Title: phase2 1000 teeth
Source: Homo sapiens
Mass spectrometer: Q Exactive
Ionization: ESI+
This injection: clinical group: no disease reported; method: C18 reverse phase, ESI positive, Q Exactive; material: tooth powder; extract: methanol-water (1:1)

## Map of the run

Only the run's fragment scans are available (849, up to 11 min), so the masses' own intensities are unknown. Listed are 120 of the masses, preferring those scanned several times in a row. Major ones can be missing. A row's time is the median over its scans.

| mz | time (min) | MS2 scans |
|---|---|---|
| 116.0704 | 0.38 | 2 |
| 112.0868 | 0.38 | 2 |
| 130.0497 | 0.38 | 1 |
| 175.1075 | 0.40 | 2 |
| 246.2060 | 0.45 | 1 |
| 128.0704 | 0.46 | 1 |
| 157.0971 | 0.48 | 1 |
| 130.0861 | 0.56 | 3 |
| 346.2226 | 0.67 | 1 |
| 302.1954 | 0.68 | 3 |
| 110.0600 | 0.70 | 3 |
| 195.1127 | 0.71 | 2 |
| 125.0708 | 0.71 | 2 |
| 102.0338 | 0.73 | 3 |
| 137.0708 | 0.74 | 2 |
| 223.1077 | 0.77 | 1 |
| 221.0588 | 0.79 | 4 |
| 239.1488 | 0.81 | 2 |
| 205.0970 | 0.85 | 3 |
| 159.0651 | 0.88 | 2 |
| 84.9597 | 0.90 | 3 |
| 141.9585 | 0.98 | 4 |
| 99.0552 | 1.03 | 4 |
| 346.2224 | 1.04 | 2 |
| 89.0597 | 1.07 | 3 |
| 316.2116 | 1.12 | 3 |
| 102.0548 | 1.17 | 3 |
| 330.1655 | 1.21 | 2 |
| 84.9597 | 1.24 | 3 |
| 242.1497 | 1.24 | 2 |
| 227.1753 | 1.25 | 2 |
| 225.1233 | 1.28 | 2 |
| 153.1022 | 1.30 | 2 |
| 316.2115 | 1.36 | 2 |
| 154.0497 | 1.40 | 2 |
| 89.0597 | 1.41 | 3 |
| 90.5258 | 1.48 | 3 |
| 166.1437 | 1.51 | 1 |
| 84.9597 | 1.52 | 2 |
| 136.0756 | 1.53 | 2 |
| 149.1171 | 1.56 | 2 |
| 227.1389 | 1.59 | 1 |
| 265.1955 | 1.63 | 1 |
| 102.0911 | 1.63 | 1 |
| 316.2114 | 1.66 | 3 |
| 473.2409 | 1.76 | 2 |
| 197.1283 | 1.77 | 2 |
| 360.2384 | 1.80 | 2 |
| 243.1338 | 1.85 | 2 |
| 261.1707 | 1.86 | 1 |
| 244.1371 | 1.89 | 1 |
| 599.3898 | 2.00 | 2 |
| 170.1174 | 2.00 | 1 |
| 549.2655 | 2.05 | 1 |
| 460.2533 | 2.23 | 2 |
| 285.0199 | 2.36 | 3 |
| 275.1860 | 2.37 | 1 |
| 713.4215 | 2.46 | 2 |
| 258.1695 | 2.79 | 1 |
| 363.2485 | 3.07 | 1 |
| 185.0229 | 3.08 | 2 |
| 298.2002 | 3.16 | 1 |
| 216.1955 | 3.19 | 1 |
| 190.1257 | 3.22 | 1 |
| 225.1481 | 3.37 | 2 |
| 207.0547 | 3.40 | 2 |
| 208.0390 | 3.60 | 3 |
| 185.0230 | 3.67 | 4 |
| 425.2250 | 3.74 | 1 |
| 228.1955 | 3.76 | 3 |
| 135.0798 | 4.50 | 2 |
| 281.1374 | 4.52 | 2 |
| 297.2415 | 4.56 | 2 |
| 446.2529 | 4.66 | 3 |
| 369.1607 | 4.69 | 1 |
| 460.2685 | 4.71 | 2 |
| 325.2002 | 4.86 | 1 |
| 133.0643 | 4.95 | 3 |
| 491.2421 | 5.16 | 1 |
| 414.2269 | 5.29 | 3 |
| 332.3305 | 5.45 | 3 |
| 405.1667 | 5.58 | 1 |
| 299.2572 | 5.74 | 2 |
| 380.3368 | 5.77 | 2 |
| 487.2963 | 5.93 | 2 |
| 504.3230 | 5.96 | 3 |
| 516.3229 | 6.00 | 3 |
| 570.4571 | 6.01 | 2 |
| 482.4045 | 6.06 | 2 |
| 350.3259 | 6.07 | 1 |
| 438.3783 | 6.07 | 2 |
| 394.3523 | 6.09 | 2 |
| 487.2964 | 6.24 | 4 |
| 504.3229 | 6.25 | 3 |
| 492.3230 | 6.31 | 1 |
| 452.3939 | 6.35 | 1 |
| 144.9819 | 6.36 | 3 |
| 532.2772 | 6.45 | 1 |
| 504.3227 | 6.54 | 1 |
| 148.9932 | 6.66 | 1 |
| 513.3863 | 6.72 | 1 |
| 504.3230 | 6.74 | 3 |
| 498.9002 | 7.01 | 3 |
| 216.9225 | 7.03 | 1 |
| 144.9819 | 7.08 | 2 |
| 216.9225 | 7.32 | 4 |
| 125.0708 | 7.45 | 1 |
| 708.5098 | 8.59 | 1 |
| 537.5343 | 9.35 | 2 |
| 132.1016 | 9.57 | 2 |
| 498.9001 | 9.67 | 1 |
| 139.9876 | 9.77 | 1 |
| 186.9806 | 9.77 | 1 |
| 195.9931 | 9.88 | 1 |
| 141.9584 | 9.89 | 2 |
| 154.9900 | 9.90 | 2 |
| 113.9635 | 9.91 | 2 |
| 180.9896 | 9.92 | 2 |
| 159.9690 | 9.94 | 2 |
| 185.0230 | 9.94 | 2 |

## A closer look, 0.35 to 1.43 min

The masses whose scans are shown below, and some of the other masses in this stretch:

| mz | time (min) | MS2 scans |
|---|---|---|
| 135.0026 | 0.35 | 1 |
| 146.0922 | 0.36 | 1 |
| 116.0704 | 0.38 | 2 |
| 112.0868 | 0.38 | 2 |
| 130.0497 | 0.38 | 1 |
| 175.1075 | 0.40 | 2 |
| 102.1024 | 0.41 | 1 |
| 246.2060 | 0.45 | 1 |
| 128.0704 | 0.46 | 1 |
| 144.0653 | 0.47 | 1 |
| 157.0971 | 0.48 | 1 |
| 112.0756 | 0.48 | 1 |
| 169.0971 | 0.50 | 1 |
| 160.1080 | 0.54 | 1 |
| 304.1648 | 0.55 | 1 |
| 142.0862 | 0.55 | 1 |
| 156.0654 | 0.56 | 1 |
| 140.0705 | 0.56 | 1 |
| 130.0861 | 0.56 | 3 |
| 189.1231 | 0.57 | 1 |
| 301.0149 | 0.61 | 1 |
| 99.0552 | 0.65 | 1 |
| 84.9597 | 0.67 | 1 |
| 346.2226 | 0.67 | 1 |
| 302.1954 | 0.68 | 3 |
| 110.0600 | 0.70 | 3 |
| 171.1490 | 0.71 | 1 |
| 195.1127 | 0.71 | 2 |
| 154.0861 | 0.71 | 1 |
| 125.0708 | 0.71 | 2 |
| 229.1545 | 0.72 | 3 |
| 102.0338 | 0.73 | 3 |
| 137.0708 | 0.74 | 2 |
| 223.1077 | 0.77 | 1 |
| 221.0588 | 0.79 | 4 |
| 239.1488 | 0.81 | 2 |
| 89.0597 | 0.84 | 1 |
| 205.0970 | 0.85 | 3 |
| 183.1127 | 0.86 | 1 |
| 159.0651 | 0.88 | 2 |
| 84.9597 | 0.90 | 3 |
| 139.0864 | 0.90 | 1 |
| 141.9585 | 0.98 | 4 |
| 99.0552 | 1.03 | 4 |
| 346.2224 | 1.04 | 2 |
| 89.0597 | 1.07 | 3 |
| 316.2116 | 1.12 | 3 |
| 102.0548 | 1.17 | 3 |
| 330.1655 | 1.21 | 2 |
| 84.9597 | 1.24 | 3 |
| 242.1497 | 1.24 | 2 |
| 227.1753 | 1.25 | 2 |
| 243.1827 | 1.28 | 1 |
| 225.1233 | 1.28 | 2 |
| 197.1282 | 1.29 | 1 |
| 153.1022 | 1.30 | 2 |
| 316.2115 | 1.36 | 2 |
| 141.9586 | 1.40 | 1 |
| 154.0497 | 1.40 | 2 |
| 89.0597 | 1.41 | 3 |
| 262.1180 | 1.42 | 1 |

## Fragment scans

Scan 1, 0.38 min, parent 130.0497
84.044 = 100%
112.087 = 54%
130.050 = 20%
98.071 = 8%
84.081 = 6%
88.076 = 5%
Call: Composition C5H8NO3+; not identified further. (p = 1.00). Likely class: Carboxylic acids and derivatives. Possibly formed in the source.
Peak assignments:
  84.044 C4H6NO+
  130.050 precursor

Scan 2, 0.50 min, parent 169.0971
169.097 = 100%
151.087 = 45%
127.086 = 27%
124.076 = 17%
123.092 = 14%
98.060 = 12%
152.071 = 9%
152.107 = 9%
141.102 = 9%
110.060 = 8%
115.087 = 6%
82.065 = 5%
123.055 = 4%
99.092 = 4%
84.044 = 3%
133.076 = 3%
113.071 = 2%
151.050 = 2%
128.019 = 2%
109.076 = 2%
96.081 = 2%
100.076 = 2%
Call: Composition C8H13N2O2+; not identified further. (p = 1.00).
Peak assignments:
  82.065 C5H8N+
  84.044 C4H6NO+
  96.081 C6H10N+
  98.060 C5H8NO+
  99.092 C5H11N2+
  100.076 C5H10NO+
  109.076 C6H9N2+
  110.060 C6H8NO+
  113.071 C5H9N2O+
  115.087 C5H11N2O+
  123.055 C6H7N2O+
  123.092 C7H11N2+
  124.076 C7H10NO+
  127.086 C6H11N2O+
  133.076 C8H9N2+
  141.102 C7H13N2O+
  151.087 C8H11N2O+
  152.071 C8H10NO2+
  169.097 precursor

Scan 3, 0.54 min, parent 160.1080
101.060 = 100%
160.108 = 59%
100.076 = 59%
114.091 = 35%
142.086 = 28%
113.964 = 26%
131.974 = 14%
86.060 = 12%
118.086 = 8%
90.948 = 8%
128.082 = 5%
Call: C6H14N3O2+; most likely C6H13N3O2 as [M+H]+. No structure assigned. (p = 0.98). Likely class: Carboxylic acids and derivatives.
Candidates for C6H13N3O2 [M+H]+, with the chance of each:
  Guanidinobutyric acid methyl ester, COC(=O)CCCNC(=N)N, p=0.37
  delta-guanidinovaleric acid, N=C(N)NCCCCC(=O)O, p=0.07
  something else, p=0.56
Peak assignments:
  86.060 C4H8NO+
  100.076 C5H10NO+
  101.060 C5H9O2+
  118.086 C5H12NO2+
  128.082 C5H10N3O+
  160.108 precursor

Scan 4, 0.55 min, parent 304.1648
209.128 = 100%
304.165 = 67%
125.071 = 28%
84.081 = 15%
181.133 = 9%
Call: Ion C16H22N3O3+; neutral C16H21N3O3, RDBE 8; structure open.
Peak assignments:
  84.081 C5H10N+
  125.071 C6H9N2O+
  181.133 C10H17N2O+
  209.128 C11H17N2O2+
  304.165 precursor

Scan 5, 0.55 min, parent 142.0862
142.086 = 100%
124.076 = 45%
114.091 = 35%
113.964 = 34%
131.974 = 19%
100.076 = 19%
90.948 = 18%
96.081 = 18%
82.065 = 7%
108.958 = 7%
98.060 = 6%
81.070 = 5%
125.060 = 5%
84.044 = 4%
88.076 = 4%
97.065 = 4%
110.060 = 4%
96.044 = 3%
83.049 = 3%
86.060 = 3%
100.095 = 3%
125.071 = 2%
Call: Composition C7H12NO2+; not identified further. (p = 0.98).
Peak assignments:
  81.070 C6H9+
  82.065 C5H8N+
  83.049 C5H7O+
  84.044 C4H6NO+
  86.060 C4H8NO+
  88.076 C4H10NO+
  96.044 C5H6NO+
  96.081 C6H10N+
  97.065 C6H9O+
  98.060 C5H8NO+
  100.076 C5H10NO+
  110.060 C6H8NO+
  114.091 C6H12NO+
  124.076 C7H10NO+
  125.060 C7H9O2+
  142.086 precursor

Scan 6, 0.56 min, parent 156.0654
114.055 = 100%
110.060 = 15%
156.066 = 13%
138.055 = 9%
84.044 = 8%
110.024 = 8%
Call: Composition C7H10NO3+; not identified further. (p = 0.99).
Peak assignments:
  84.044 C4H6NO+
  110.024 C5H4NO2+
  110.060 C6H8NO+
  114.055 C5H8NO2+
  138.055 C7H8NO2+
  156.066 precursor

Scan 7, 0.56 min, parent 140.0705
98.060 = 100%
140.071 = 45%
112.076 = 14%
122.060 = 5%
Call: Composition C7H10NO2+; not identified further. (p = 1.00).
Peak assignments:
  98.060 C5H8NO+
  112.076 C6H10NO+
  122.060 C7H8NO+
  140.071 precursor

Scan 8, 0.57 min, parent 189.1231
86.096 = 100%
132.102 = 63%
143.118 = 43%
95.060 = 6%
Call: C8H17N2O3+; most likely C8H16N2O3 as [M+H]+. No structure assigned. (p = 0.98).
Candidates for C8H16N2O3 [M+H]+, with the chance of each:
  Gly-Ile, CCC(C)C(NC(=O)CN)C(=O)O, p=0.16
  Gly-Leu, CC(C)CC(NC(=O)CN)C(=O)O, p=0.12
  something else, p=0.72
Peak assignments:
  86.096 C5H12N+
  95.060 C5H7N2+
  132.102 C6H14NO2+
  143.118 C7H15N2O+

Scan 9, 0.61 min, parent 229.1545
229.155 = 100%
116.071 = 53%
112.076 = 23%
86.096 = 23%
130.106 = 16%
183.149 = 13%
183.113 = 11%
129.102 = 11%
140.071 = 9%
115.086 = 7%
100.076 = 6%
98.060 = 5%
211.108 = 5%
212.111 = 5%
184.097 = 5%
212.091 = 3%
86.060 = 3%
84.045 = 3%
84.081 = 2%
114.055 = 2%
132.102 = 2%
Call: C11H21N2O3+; most likely C11H20N2O3 as [M+H]+. No structure assigned. (p = 0.95).
Candidates for C11H20N2O3 [M+H]+, with the chance of each:
  Leucylproline, CC(C)CC(N)C(=O)N1CCCC1C(=O)O, p=0.05
  Pro-ile, CCC(C)C(NC(=O)C1CCCN1)C(=O)O, p=0.04
  H-Ile-Pro-OH, CCC(C)C(N)C(=O)N1CCCC1C(=O)O, p=0.04
  something else, p=0.87
Peak assignments:
  84.045 C4H6NO+
  84.081 C5H10N+
  86.060 C4H8NO+
  86.096 C5H12N+
  98.060 C5H8NO+
  100.076 C5H10NO+
  112.076 C6H10NO+
  114.055 C5H8NO2+
  115.086 C5H11N2O+
  116.071 C5H10NO2+
  129.102 C6H13N2O+
  132.102 C6H14NO2+
  140.071 C7H10NO2+
  183.113 C9H15N2O2+
  183.149 C10H19N2O+
  184.097 C9H14NO3+
  229.155 precursor

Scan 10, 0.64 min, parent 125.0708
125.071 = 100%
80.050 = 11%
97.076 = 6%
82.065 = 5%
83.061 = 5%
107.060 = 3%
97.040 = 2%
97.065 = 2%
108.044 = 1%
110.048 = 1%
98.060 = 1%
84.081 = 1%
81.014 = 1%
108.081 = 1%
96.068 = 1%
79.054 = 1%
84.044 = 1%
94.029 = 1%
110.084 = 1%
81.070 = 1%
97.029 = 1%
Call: C6H9N2O+; most likely C6H8N2O as [M+H]+. No structure assigned. (p = 0.96).
Candidates for C6H8N2O [M+H]+, with the chance of each:
  5-ethyl-1H-pyrimidin-2-one, CCc1cnc(=O)[nH]c1, p=0.10
  5-prop-2-enyl-1H-imidazol-4-ol, C=CCc1[nH]cnc1O, p=0.04
  something else, p=0.86
Peak assignments:
  80.050 C5H6N+
  82.065 C5H8N+
  83.061 C4H7N2+
  84.044 C4H6NO+
  94.029 C5H4NO+
  97.040 C4H5N2O+
  97.076 C5H9N2+
  98.060 C5H8NO+
  107.060 C6H7N2+
  108.044 C6H6NO+
  110.048 C5H6N2O+•
  125.071 precursor

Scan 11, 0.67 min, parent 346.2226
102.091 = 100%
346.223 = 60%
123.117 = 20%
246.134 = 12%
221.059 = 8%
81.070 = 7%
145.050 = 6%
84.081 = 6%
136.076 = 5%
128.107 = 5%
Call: C17H32NO6+; most likely C17H31NO6 as [M+H]+. No structure assigned. (p = 0.97).
Candidates for C17H31NO6 [M+H]+, with the chance of each:
  CC1(C)CC(OC(=O)CCC(=O)OCCO)CC(C)(C)N1CCO (in silico), p=0.16
  CC1(C)CC(OCCOC(=O)CCC(=O)O)CC(C)(C)N1CCO (in silico), p=0.05
  something else, p=0.79
Peak assignments:
  81.070 C6H9+
  84.081 C5H10N+
  102.091 C5H12NO+
  123.117 C9H15+
  128.107 C7H14NO+
  136.076 C8H10NO+
  145.050 C6H9O4+
  246.134 C11H20NO5+
  346.223 precursor

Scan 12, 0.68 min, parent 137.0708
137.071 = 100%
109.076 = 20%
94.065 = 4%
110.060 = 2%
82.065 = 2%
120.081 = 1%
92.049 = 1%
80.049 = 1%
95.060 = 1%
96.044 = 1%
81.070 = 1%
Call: Composition C7H9N2O+; not identified further. (p = 1.00).
Peak assignments:
  80.049 C5H6N+
  81.070 C6H9+
  82.065 C5H8N+
  92.049 C6H6N+
  94.065 C6H8N+
  95.060 C5H7N2+
  96.044 C5H6NO+
  109.076 C6H9N2+
  110.060 C6H8NO+
  137.071 precursor

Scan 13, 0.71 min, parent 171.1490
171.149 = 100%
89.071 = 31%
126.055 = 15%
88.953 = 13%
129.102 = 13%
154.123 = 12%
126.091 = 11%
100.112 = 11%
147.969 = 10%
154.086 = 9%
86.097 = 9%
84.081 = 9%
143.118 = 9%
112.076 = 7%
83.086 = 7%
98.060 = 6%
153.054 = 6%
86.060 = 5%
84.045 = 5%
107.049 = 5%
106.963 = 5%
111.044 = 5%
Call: C9H19N2O+; most likely C9H18N2O as [M+H]+. No structure assigned. (p = 0.97).
Peak assignments:
  83.086 C6H11+
  84.045 C4H6NO+
  84.081 C5H10N+
  86.060 C4H8NO+
  86.097 C5H12N+
  89.071 C3H9N2O+
  98.060 C5H8NO+
  100.112 C6H14N+
  112.076 C6H10NO+
  126.091 C7H12NO+
  129.102 C6H13N2O+
  143.118 C7H15N2O+
  154.123 C9H16NO+
  171.149 precursor

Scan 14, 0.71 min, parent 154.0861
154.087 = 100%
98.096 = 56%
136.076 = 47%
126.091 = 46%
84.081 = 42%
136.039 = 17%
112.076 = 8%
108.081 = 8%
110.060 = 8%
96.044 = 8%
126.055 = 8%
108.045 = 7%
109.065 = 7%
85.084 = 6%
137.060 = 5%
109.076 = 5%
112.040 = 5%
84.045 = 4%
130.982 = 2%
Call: Composition C8H12NO2+; not identified further. (p = 0.98).
Peak assignments:
  84.045 C4H6NO+
  84.081 C5H10N+
  96.044 C5H6NO+
  98.096 C6H12N+
  108.045 C6H6NO+
  108.081 C7H10N+
  109.065 C7H9O+
  110.060 C6H8NO+
  112.040 C5H6NO2+
  112.076 C6H10NO+
  126.055 C6H8NO2+
  126.091 C7H12NO+
  136.076 C8H10NO+
  137.060 C8H9O2+
  154.087 precursor

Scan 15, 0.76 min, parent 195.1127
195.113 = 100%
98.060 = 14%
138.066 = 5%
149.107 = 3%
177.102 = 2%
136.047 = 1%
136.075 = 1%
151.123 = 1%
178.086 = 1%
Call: Composition C10H15N2O2+; not identified further. (p = 0.91).
Peak assignments:
  98.060 C5H8NO+
  136.075 C8H10NO+
  149.107 C9H13N2+
  151.123 C9H15N2+
  177.102 C10H13N2O+
  178.086 C10H12NO2+
  195.113 precursor

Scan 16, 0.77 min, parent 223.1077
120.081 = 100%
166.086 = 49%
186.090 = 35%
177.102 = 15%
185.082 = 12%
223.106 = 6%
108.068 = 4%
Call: [M+H]+ of C11H14N2O3: Glycyl-phenylalanine, NCC(=O)NC(Cc1ccccc1)C(=O)O, or an isomer much like it. (p = 0.91).
Peak assignments:
  120.081 C8H10N+
  166.086 C9H12NO2+
  177.102 C10H13N2O+
  223.106 precursor

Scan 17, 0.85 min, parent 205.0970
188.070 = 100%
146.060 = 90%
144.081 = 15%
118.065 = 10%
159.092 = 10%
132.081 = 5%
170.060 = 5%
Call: Tryptophan, C11H12N2O2, [M+H]+, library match (level 2). SMILES NC(Cc1c[nH]c2ccccc12)C(=O)O The spectrum does not separate it from O=C(O)CNCc1c[nH]c2ccccc12.
Peak assignments:
  118.065 C8H8N+
  132.081 C9H10N+
  144.081 C10H10N+
  146.060 C9H8NO+
  159.092 C10H11N2+
  170.060 C11H8NO+
  188.070 C11H10NO2+

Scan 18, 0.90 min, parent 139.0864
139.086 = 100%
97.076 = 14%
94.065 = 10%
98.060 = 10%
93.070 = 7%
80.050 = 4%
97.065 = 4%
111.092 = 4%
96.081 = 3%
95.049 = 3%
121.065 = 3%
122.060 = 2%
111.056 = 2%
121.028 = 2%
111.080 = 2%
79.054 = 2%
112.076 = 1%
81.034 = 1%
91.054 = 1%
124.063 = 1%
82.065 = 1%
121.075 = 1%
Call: Composition C7H11N2O+; not identified further. (p = 1.00).
Peak assignments:
  79.054 C6H7+
  80.050 C5H6N+
  81.034 C5H5O+
  82.065 C5H8N+
  94.065 C6H8N+
  95.049 C6H7O+
  96.081 C6H10N+
  97.065 C6H9O+
  97.076 C5H9N2+
  98.060 C5H8NO+
  111.056 C5H7N2O+
  111.092 C6H11N2+
  112.076 C6H10NO+
  121.075 C7H9N2+
  122.060 C7H8NO+
  139.086 precursor

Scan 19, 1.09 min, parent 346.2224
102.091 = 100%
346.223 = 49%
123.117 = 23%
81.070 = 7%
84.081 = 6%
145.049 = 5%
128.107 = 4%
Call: Composition C17H32NO6+; not identified further. (p = 0.99).
Peak assignments:
  81.070 C6H9+
  84.081 C5H10N+
  102.091 C5H12NO+
  123.117 C9H15+
  128.107 C7H14NO+
  145.049 C6H9O4+
  346.223 precursor

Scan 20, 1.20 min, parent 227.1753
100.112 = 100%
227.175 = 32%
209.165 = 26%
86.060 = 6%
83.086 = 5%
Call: Composition C12H23N2O2+; not identified further. (p = 1.00).
Peak assignments:
  83.086 C6H11+
  86.060 C4H8NO+
  100.112 C6H14N+
  209.165 C12H21N2O+
  227.175 precursor

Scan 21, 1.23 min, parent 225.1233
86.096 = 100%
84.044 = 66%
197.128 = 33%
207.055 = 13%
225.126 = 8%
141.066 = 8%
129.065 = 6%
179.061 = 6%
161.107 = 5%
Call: Composition C11H17N2O3+; not identified further. (p = 1.00).
Candidates, with the chance of each:
  Pyroglutamylleucine, CC(C)CC(NC(=O)C1CCC(=O)N1)C(=O)O as [M+H-H2O]+, p=0.14
  CC(C)CC1NC(=O)C(CCC(=O)O)NC1=O as [M+H-H2O]+, p=0.13
  CC(C)CC1NC(=O)C2CC(=O)CN2C1=O as [M+H]+ (in silico), p=0.03
  something else, p=0.70
Peak assignments:
  84.044 C4H6NO+
  86.096 C5H12N+
  129.065 C5H9N2O2+
  141.066 C6H9N2O2+
  161.107 C10H13N2+
  197.128 C10H17N2O2+

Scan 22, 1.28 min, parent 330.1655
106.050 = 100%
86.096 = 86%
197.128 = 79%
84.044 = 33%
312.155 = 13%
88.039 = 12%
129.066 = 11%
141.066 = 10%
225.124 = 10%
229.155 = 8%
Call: Composition C14H24N3O6+; not identified further. (p = 1.00). Likely class: Carboxylic acids and derivatives.
Candidates, with the chance of each:
  Glu-Leu-Ser, CC(C)CC(NC(=O)C(N)CCC(=O)O)C(=O)NC(CO)C(=O)O as [M+H-H2O]+, p=0.12
  CC(C)CC(NC(=O)C1CCC(=O)N1)C(=O)NC(CO)C(=O)O as [M+H]+ (in silico), p=0.07
  Glu-Ile-Ser, CCC(C)C(NC(=O)C(N)CCC(=O)O)C(=O)NC(CO)C(=O)O as [M+H-H2O]+, p=0.04
  something else, p=0.77
Peak assignments:
  84.044 C4H6NO+
  86.096 C5H12N+
  88.039 C3H6NO2+
  106.050 C3H8NO3+
  129.066 C5H9N2O2+
  141.066 C6H9N2O2+
  197.128 C10H17N2O2+
  225.124 C11H17N2O3+
  229.155 C11H21N2O3+
  312.155 C14H22N3O5+

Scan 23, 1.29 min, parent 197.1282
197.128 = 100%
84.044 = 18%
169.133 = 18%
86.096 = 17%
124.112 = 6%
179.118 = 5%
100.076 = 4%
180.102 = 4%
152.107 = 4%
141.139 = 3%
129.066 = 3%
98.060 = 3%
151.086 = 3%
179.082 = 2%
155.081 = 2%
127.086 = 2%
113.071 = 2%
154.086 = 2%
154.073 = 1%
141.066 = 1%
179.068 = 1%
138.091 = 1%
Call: Composition C10H17N2O2+; not identified further. (p = 1.00).
Peak assignments:
  84.044 C4H6NO+
  86.096 C5H12N+
  98.060 C5H8NO+
  100.076 C5H10NO+
  113.071 C5H9N2O+
  124.112 C8H14N+
  127.086 C6H11N2O+
  129.066 C5H9N2O2+
  138.091 C8H12NO+
  141.066 C6H9N2O2+
  141.139 C8H17N2+
  151.086 C8H11N2O+
  152.107 C9H14NO+
  154.086 C8H12NO2+
  155.081 C7H11N2O2+
  169.133 C9H17N2O+
  179.118 C10H15N2O+
  180.102 C10H14NO2+
  197.128 precursor

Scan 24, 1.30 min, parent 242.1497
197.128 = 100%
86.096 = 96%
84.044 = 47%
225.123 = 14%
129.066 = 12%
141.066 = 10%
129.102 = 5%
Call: Tentatively CC(C)CC1NC(=O)C(CCC(N)=O)NC1=O or a related isomer (C11H19N3O3, [M+H]+). (p = 0.63).
Peak assignments:
  84.044 C4H6NO+
  86.096 C5H12N+
  129.066 C5H9N2O2+
  129.102 C6H13N2O+
  141.066 C6H9N2O2+
  197.128 C10H17N2O2+
  225.123 C11H17N2O3+

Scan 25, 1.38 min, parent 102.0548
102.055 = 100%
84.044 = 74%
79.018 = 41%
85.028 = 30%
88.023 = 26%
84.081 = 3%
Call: C4H8NO2+; most likely C4H7NO2 as [M+H]+. No structure assigned. (p = 0.99).
Candidates, with the chance of each:
  .gamma.-Amino-.beta.-hydroxybutyric acid, NCC(O)CC(=O)O as [M+H-H2O]+, p=0.19
  4-aminobut-2-enoic acid, NCC=CC(=O)O as [M+H]+, p=0.04
  3-iminobutanoic acid, CC(=N)CC(=O)O as [M+H]+, p=0.03
  something else, p=0.74
Peak assignments:
  84.044 C4H6NO+
  85.028 C4H5O2+
  102.055 precursor

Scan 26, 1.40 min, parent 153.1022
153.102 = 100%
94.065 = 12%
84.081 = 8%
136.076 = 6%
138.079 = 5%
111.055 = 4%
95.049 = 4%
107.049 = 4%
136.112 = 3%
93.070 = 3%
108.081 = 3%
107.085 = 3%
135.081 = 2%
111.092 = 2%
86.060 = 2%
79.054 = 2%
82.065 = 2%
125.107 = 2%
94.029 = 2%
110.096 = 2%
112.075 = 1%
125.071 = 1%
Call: C8H13N2O+; most likely C8H12N2O as [M+H]+. No structure assigned. (p = 0.91).
Peak assignments:
  79.054 C6H7+
  82.065 C5H8N+
  84.081 C5H10N+
  86.060 C4H8NO+
  93.070 C7H9+
  94.029 C5H4NO+
  94.065 C6H8N+
  95.049 C6H7O+
  107.049 C7H7O+
  108.081 C7H10N+
  110.096 C7H12N+
  111.055 C5H7N2O+
  111.092 C6H11N2+
  112.075 C6H10NO+
  125.071 C6H9N2O+
  125.107 C7H13N2+
  136.076 C8H10NO+
  138.079 C7H10N2O+•
  153.102 precursor

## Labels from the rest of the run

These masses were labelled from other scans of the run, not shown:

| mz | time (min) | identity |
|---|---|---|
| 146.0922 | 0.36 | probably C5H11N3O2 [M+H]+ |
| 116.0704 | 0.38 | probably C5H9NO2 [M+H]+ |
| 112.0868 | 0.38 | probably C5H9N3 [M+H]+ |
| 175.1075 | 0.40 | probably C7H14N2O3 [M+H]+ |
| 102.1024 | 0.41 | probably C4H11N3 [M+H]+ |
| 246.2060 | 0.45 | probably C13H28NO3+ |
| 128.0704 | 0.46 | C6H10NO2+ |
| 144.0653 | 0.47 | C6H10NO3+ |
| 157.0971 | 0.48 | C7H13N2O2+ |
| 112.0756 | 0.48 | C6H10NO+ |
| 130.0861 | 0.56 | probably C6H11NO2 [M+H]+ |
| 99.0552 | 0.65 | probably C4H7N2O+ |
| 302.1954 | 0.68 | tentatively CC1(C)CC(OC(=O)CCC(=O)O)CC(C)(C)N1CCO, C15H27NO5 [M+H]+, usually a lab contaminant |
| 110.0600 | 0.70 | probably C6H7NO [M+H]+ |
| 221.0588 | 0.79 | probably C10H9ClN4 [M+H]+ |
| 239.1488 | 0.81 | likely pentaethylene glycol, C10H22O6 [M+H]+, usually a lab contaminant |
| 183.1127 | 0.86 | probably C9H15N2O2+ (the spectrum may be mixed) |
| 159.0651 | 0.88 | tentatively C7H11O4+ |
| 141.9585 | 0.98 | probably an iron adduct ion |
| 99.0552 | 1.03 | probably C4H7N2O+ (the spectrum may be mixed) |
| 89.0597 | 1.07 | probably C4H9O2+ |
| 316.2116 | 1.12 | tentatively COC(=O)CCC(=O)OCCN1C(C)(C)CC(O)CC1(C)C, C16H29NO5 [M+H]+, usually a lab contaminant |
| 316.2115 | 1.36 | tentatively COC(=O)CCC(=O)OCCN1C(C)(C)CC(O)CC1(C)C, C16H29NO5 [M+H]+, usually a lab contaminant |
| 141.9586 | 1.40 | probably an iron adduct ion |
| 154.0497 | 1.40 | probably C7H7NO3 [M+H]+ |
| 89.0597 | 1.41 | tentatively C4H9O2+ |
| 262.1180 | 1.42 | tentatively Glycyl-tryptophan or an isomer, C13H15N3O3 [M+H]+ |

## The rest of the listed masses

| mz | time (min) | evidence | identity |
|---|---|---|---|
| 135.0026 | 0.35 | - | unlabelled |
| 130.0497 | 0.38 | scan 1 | C5H8NO3+ |
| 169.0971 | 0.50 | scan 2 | C8H13N2O2+ |
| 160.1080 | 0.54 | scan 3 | probably C6H13N3O2 [M+H]+ |
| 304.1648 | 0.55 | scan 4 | C16H22N3O3+ |
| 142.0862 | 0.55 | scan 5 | C7H12NO2+ |
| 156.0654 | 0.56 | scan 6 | C7H10NO3+ |
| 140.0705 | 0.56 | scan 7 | C7H10NO2+ |
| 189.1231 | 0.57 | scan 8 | probably C8H16N2O3 [M+H]+ |
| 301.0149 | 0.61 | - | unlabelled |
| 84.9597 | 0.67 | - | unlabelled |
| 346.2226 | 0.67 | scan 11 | probably C17H31NO6 [M+H]+ |
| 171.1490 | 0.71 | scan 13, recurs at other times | probably C9H18N2O [M+H]+ (perhaps background, or a peak's tail) |
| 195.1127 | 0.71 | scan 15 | C10H15N2O2+ |
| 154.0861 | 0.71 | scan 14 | C8H12NO2+ |
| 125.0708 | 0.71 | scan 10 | probably C6H8N2O [M+H]+ |
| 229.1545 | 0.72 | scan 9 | probably C11H20N2O3 [M+H]+ |
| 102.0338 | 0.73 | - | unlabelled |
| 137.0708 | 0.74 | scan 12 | C7H9N2O+ |
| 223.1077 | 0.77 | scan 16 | Glycyl-phenylalanine or an isomer, C11H14N2O3 [M+H]+ |
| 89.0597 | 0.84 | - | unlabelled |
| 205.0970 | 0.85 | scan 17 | putatively Tryptophan or an isomer, C11H12N2O2 [M+H]+ |
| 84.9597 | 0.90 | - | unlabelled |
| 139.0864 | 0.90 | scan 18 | C7H11N2O+ |
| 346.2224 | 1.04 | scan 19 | C17H32NO6+ |
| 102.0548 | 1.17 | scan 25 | probably C4H7NO2 [M+H]+ |
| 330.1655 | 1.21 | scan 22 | C14H24N3O6+ |
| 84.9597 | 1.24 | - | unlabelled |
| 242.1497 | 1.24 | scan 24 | tentatively CC(C)CC1NC(=O)C(CCC(N)=O)NC1=O or an isomer, C11H19N3O3 [M+H]+ |
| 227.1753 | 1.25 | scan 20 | C12H23N2O2+ |
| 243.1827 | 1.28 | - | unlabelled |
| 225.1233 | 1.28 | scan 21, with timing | probably [M+H-NH3]+ of the molecule that gives 242.1497 (tentatively CC(C)CC1NC(=O)C(CCC(N)=O)NC1=O or an isomer) |
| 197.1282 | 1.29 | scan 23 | C10H17N2O2+ |
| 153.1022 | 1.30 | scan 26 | probably C8H12N2O [M+H]+ |

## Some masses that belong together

- At 1.24 min, 2 masses probably come from one molecule, tentatively CC(C)CC1NC(=O)C(CCC(N)=O)NC1=O or an isomer (C11H19N3O3): 242.1497 [M+H]+ and 225.1233 [M+H-NH3]+.